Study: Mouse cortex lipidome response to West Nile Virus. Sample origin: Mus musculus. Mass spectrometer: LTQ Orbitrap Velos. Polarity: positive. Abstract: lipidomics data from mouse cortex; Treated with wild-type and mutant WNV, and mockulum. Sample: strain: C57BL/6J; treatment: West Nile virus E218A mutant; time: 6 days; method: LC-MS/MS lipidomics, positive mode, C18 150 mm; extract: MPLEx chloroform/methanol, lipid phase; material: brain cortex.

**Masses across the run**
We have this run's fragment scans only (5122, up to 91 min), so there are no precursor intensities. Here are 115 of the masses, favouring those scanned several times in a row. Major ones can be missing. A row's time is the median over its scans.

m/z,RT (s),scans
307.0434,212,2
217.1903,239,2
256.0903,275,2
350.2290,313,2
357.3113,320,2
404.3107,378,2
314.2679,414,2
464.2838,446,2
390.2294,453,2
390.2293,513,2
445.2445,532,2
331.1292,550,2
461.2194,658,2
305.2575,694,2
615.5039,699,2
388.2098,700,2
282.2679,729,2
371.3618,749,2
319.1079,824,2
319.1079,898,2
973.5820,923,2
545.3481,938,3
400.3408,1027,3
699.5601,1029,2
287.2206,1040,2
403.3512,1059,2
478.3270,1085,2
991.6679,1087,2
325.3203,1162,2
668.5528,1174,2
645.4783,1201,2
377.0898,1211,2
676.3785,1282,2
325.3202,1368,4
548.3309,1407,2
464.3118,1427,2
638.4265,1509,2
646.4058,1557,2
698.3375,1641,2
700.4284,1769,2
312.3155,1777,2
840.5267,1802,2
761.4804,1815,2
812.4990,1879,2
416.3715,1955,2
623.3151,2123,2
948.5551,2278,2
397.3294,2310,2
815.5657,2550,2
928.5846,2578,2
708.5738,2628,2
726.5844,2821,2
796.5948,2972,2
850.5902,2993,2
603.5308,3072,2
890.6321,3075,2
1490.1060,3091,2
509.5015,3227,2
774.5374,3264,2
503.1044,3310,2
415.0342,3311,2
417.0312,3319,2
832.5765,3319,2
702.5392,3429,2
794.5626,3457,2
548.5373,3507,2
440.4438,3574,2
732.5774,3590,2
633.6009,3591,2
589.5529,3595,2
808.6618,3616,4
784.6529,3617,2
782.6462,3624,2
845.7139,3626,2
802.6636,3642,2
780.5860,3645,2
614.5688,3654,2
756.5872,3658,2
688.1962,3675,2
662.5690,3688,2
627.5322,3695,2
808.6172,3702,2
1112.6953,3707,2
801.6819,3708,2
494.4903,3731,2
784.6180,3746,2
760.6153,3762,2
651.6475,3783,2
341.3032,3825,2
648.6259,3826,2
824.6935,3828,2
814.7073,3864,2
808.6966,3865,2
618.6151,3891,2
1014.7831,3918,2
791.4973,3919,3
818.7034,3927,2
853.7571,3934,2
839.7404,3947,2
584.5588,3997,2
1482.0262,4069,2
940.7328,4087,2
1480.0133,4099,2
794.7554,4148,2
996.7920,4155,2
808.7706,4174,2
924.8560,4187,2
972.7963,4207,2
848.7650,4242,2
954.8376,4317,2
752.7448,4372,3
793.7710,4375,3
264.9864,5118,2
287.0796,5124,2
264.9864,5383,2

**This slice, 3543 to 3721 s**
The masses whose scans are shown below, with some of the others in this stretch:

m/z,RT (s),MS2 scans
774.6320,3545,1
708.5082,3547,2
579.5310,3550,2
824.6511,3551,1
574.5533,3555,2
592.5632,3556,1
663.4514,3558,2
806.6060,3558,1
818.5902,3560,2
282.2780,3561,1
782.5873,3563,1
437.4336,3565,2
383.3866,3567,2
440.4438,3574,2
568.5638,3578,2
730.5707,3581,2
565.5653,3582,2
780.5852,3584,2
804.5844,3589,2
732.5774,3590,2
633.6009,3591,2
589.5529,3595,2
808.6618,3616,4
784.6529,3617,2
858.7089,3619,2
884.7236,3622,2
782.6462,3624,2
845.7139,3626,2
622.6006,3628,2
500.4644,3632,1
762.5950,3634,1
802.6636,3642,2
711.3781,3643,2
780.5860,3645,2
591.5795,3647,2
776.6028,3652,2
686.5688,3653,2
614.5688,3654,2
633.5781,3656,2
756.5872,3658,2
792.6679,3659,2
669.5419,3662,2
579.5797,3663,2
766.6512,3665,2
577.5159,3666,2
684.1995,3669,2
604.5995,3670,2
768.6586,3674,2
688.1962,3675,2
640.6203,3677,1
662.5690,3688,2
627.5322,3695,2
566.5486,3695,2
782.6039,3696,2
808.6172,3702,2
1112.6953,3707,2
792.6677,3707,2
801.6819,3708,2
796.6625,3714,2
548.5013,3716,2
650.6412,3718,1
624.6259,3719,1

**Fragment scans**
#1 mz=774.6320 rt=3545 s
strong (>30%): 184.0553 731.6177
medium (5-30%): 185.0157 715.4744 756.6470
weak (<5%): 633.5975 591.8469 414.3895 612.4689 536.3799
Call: Composition C44H89NO7P+; not identified further. A better scan would help confirm this.

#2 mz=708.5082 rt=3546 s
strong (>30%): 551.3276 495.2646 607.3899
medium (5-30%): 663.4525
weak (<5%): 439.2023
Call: Precursor loses C2H7N to 663.4525. Ranked ion formulas (unconfirmed): C44H71NO4P+, score 0.12. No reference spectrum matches.

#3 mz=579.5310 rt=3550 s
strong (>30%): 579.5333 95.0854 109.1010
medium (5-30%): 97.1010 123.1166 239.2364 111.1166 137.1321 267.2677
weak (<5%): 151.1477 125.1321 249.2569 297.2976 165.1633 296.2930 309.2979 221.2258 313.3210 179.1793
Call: Ion formula probably C37H71O4+.
Peaks: 95.0854: C7H11+; 97.1010: C7H13+; 109.1010: C8H13+; 111.1166: C8H15+; 123.1166: C9H15+; 125.1321: C9H17+; 137.1321: C10H17+; 151.1477: C11H19+; 165.1633: C12H21+; 221.2258: C16H29+; 239.2364: C16H31O+; 249.2569: C18H33+; 267.2677: C18H35O+; 579.5333: precursor

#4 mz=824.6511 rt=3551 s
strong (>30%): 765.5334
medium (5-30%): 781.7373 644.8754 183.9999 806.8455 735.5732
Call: Ion formula probably C48H91NO7P+. A better scan would help confirm this.

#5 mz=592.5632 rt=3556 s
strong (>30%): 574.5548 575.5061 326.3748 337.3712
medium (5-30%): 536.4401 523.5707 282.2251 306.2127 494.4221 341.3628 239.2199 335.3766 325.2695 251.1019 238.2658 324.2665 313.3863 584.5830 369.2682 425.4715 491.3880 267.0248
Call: Ion formula probably C38H74NO3+.

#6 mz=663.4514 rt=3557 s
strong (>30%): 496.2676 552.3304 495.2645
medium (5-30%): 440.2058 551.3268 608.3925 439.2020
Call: [M+H]+ of C42H63O4P, probably Tris(2,4-di-tert-butylphenyl)phosphate, CC(C)(C)c1ccc(OP(=O)(Oc2ccc(C(C)(C)C)cc2C(C)(C)C)Oc2ccc(C(C)(C)C)cc2C(C)(C)C)c(C(C)(C)C)c1. Much of the strong signal is not assigned to this ion.

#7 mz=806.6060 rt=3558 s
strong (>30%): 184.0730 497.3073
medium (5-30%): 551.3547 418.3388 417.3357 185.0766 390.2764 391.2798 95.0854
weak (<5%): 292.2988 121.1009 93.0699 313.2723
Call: The ion is best explained as C47H85NO7P+.
Peaks: 95.0854: C7H11+; 121.1009: C9H13+; 184.0730: C5H15NO4P+; 292.2988: C20H38N+; 390.2764: C20H41NO4P+; 417.3357: C27H45O3+

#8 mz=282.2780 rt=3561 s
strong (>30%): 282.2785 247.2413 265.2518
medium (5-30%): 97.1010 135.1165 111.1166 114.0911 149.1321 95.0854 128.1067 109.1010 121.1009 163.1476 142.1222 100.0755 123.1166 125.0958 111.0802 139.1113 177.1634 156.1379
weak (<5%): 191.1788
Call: A weak lead: FA 18:1 amide, C18H35NO, [M+H]+. Estimated probability 0.53.
Peaks: 95.0854: C7H11+; 97.1010: C7H13+; 100.0755: C5H10NO+; 109.1010: C8H13+; 111.0802: C7H11O+; 111.1166: C8H15+; 114.0911: C6H12NO+; 121.1009: C9H13+; 123.1166: C9H15+; 125.0958: C8H13O+; 128.1067: C7H14NO+; 135.1165: C10H15+; 139.1113: C9H15O+; 142.1222: C8H16NO+; 149.1321: C11H17+; 156.1379: C9H18NO+; 247.2413: C18H31+ (loss of H2O + NH3); 265.2518: C18H33O+ (loss of NH3); 282.2785: precursor

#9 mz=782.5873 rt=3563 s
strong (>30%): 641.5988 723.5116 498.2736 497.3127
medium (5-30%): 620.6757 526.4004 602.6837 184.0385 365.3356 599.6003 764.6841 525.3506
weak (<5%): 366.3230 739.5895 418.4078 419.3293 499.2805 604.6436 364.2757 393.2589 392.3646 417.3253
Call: Ion formula probably C41H85NO10P+.

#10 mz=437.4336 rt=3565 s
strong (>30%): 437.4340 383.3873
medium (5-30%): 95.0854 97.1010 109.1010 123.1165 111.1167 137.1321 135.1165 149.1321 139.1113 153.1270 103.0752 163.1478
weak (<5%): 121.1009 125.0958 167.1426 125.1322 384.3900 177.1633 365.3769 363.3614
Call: Ion formula probably C29H57O2+. This ion alone may not settle the call. Estimated probability 0.59.
Peaks: 95.0854: C7H11+; 97.1010: C7H13+; 103.0752: C5H11O2+; 109.1010: C8H13+; 111.1167: C8H15+; 121.1009: C9H13+; 123.1165: C9H15+; 125.0958: C8H13O+; 125.1322: C9H17+; 135.1165: C10H15+; 137.1321: C10H17+; 139.1113: C9H15O+; 149.1321: C11H17+; 153.1270: C10H17O+; 163.1478: C12H19+; 167.1426: C11H19O+; 177.1633: C13H21+; 363.3614: C25H47O+ (loss of C4H10O); 365.3769: C25H49O+ (loss of C4H8O); 383.3873: C25H51O2+ (loss of C4H6); 437.4340: precursor

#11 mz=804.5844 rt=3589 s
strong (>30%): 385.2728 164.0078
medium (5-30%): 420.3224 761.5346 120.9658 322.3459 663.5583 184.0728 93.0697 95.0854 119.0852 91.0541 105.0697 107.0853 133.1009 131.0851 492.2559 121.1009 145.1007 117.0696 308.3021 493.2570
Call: Composition C47H83NO7P+; not identified further. Estimated probability 1.00. Class: Glycerophospholipids.
Peaks: 91.0541: C7H7+; 93.0697: C7H9+; 95.0854: C7H11+; 105.0697: C8H9+; 107.0853: C8H11+; 117.0696: C9H9+; 119.0852: C9H11+; 121.1009: C9H13+; 131.0851: C10H11+; 133.1009: C10H13+; 145.1007: C11H13+; 184.0728: C5H15NO4P+; 322.3459: C22H44N+; 385.2728: C25H37O3+; 420.3224: C22H47NO4P+; 663.5583: C44H73NO3+•; 761.5346: C44H76NO7P+•

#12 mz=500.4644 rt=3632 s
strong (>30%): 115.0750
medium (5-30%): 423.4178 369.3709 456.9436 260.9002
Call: Composition C30H62NO4+; not identified further. Estimated probability 0.96.
Peaks: 115.0750: C6H11O2+; 369.3709: C24H49O2+; 423.4178: C28H55O2+ (loss of C2H7NO2)

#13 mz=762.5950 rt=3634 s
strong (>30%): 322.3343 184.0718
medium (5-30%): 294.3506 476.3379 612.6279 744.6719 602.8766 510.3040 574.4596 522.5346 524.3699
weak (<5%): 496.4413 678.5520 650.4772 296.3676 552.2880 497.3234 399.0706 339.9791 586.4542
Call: Lipid: PC 34:0 (C42H84NO8P, [M+H]+).
Peaks: 524.3699: C26H55NO7P+; 574.4596: C32H65NO5P+; 612.6279: C39H82NO3+

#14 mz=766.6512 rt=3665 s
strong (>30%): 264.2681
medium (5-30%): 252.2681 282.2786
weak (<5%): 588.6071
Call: C46H88NO7+; most likely C46H89NO8 as [M+H-H2O]+. No structure assigned. Estimated probability 0.99. Class: Sphingolipids.
Peaks: 252.2681: C17H34N+; 264.2681: C18H34N+; 282.2786: C18H36NO+

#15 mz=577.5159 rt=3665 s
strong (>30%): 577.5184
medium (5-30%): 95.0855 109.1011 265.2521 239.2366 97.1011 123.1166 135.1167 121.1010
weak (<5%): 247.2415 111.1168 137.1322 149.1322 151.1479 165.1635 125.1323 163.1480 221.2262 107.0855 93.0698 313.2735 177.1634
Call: Composition C37H69O4+; not identified further. Estimated probability 1.00. Class: Glycerolipids.
Peaks: 93.0698: C7H9+; 95.0855: C7H11+; 97.1011: C7H13+; 107.0855: C8H11+; 109.1011: C8H13+; 111.1168: C8H15+; 121.1010: C9H13+; 123.1166: C9H15+; 125.1323: C9H17+; 135.1167: C10H15+; 137.1322: C10H17+; 149.1322: C11H17+; 151.1479: C11H19+; 163.1480: C12H19+; 165.1635: C12H21+; 177.1634: C13H21+; 221.2262: C16H29+; 239.2366: C16H31O+; 247.2415: C18H31+; 265.2521: C18H33O+; 313.2735: C19H37O3+; 577.5184: precursor

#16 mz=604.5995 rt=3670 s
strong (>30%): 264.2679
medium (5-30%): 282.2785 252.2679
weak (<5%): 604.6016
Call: Fragments are those of a ceramide. Mass fits Cer 18:1;O2/22:0, C40H79NO3, as [M+H-H2O]+.
Peaks: 252.2679: C17H34N+; 264.2679: C18H34N+; 282.2785: C18H36NO+; 604.6016: precursor

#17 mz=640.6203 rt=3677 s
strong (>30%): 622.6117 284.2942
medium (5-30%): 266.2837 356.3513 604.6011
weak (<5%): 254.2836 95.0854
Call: Cer 40:0;O3, C40H81NO4, [M+H]+ (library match). Belongs to ceramide.
Peaks: 95.0854: C7H11+; 254.2836: C17H36N+; 266.2837: C18H36N+; 284.2942: C18H38NO+; 356.3513: C22H46NO2+; 604.6011: C40H78NO2+ (loss of 2 H2O); 622.6117: C40H80NO3+ (loss of H2O)

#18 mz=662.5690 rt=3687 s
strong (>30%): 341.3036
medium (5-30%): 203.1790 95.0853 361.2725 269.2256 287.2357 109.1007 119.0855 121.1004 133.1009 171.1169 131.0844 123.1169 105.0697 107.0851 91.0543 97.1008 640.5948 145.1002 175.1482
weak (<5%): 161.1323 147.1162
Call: [M+NH4]+ of DG 18:0_20:4, C41H72O5; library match, given at the level the spectrum supports. Chain lengths come from the fragments; sn-positions and double-bond positions are open.
Peaks: 91.0543: C7H7+; 95.0853: C7H11+; 97.1008: C7H13+; 105.0697: C8H9+; 107.0851: C8H11+; 109.1007: C8H13+; 119.0855: C9H11+; 121.1004: C9H13+; 123.1169: C9H15+; 131.0844: C10H11+; 133.1009: C10H13+; 145.1002: C11H13+; 147.1162: C11H15+; 161.1323: C12H17+; 171.1169: C13H15+; 175.1482: C13H19+; 203.1790: C15H23+; 269.2256: C20H29+; 287.2357: C20H31O+; 341.3036: C21H41O3+; 361.2725: C23H37O3+

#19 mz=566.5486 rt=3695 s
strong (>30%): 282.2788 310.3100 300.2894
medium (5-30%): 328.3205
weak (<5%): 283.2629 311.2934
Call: C36H72NO3+; most likely C36H71NO3 as [M+H]+. No structure assigned. Estimated probability 0.99. Class: Fatty Acyls.
Peaks: 282.2788: C18H36NO+; 300.2894: C18H38NO2+; 310.3100: C20H40NO+; 328.3205: C20H42NO2+
Possible structures for C36H71NO3 [M+H]+ (probability): N-hexadecanoyl-N-(2-hydroxyethyl)octadecanamide, CCCCCCCCCCCCCCCCCC(=O)N(CCO)C(=O)CCCCCCCCCCCCCCC (6%); CCCCCCCCCCCCCCCCCC(=O)NCCOC(=O)CCCCCCCCCCCCCCC (in silico) (3%); CCCCCCCCCCCCCCCCCC(=O)OCCNC(=O)CCCCCCCCCCCCCCC (in silico) (3%); other (88%)

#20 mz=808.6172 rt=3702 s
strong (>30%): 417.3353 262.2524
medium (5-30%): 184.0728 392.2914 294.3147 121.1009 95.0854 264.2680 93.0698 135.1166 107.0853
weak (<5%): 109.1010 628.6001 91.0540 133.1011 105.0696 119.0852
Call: Composition C47H87NO7P+; not identified further. Estimated probability 0.98. Class: Glycerophospholipids.
Peaks: 93.0698: C7H9+; 95.0854: C7H11+; 107.0853: C8H11+; 109.1010: C8H13+; 121.1009: C9H13+; 135.1166: C10H15+; 184.0728: C5H15NO4P+; 262.2524: C18H32N+; 264.2680: C18H34N+; 294.3147: C20H40N+; 392.2914: C20H43NO4P+; 417.3353: C27H45O3+

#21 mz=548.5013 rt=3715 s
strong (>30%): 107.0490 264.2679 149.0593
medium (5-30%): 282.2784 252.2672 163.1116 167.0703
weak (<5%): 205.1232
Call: Fragments are those of a ceramide. Mass fits Cer 18:1;O2/17:2, C35H65NO3, as [M+H]+.
Peaks: 107.0490: C7H7O+; 149.0593: C9H9O2+; 163.1116: C11H15O+; 167.0703: C9H11O3+; 252.2672: C17H34N+; 264.2679: C18H34N+; 282.2784: C18H36NO+

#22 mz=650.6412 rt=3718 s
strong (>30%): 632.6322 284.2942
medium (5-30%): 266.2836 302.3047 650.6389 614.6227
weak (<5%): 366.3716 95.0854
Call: C42H84NO3+; most likely C42H83NO3 as [M+H]+. No structure assigned. Estimated probability 1.00. Class: Sphingolipids.
Peaks: 266.2836: C18H36N+; 284.2942: C18H38NO+; 302.3047: C18H40NO2+; 614.6227: C42H80NO+ (loss of 2 H2O); 632.6322: C42H82NO2+ (loss of H2O); 650.6389: precursor

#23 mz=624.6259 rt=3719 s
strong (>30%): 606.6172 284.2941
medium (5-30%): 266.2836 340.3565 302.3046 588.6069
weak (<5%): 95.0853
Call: C40H82NO3+; most likely C40H81NO3 as [M+H]+. No structure assigned. Estimated probability 1.00. Class: Sphingolipids.
Peaks: 266.2836: C18H36N+; 284.2941: C18H38NO+; 302.3046: C18H40NO2+; 340.3565: C22H46NO+; 588.6069: C40H78NO+ (loss of 2 H2O); 606.6172: C40H80NO2+ (loss of H2O)

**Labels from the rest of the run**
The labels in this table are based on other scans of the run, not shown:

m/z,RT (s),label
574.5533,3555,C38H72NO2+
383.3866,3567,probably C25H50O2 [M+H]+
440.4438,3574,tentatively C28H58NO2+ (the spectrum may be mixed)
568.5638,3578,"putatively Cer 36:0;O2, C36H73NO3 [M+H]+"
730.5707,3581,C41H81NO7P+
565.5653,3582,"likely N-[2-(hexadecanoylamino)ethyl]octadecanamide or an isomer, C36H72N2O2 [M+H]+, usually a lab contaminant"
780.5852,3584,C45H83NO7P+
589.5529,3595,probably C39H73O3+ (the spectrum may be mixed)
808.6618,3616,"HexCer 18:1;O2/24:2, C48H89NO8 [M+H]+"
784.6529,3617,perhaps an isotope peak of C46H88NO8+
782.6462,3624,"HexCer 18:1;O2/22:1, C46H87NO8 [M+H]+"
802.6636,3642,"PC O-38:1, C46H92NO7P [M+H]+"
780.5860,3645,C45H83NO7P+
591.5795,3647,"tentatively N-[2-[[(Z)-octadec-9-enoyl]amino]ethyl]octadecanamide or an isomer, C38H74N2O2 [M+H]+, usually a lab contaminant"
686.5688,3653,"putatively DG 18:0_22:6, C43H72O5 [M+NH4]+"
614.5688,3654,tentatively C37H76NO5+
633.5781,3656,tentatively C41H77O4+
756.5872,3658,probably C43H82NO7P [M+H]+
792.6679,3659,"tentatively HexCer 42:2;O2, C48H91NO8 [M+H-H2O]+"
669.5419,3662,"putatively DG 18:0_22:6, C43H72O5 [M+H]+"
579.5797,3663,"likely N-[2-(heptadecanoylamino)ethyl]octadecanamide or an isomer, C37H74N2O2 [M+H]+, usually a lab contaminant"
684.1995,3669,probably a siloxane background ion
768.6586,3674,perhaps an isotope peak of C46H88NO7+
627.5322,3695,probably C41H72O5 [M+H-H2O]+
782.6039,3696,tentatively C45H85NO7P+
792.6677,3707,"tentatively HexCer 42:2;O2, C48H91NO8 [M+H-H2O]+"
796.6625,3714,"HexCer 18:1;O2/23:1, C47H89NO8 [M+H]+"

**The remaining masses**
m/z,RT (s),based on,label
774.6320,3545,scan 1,probably C44H89NO7P+
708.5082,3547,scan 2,unknown
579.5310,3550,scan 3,tentatively C37H71O4+
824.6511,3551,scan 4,tentatively C48H91NO7P+
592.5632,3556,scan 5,tentatively C38H74NO3+
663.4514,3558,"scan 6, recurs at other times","likely Tris(2,4-di-tert-butylphenyl)phosphate, C42H63O4P [M+H]+ (the spectrum may be mixed), usually a lab contaminant (perhaps background, or a peak's tail)"
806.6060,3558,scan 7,C47H85NO7P+
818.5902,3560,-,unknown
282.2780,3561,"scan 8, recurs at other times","tentatively FA 18:1 amide, C18H35NO [M+H]+, usually a lab contaminant (perhaps background, or a peak's tail)"
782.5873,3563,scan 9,tentatively C41H85NO10P+
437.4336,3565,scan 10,tentatively C29H57O2+
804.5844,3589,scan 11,C47H83NO7P+
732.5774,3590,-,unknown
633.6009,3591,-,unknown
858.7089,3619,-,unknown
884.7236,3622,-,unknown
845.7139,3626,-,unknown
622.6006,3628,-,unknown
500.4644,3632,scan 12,C30H62NO4+
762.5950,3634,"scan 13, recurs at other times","PC 34:0, C42H84NO8P [M+H]+ (perhaps background, or a peak's tail)"
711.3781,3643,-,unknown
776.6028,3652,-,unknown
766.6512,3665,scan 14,probably C46H89NO8 [M+H-H2O]+
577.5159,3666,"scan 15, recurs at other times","C37H69O4+ (perhaps background, or a peak's tail)"
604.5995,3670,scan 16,"Cer 18:1;O2/22:0, C40H79NO3 [M+H-H2O]+"
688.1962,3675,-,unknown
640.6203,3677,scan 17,"putatively Cer 40:0;O3, C40H81NO4 [M+H]+"
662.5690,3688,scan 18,"putatively DG 18:0_20:4, C41H72O5 [M+NH4]+"
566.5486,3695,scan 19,probably C36H71NO3 [M+H]+
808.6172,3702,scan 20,C47H87NO7P+
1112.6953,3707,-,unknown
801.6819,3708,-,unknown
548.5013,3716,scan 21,"Cer 18:1;O2/17:2, C35H65NO3 [M+H]+"
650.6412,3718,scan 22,probably C42H83NO3 [M+H]+
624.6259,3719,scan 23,probably C40H81NO3 [M+H]+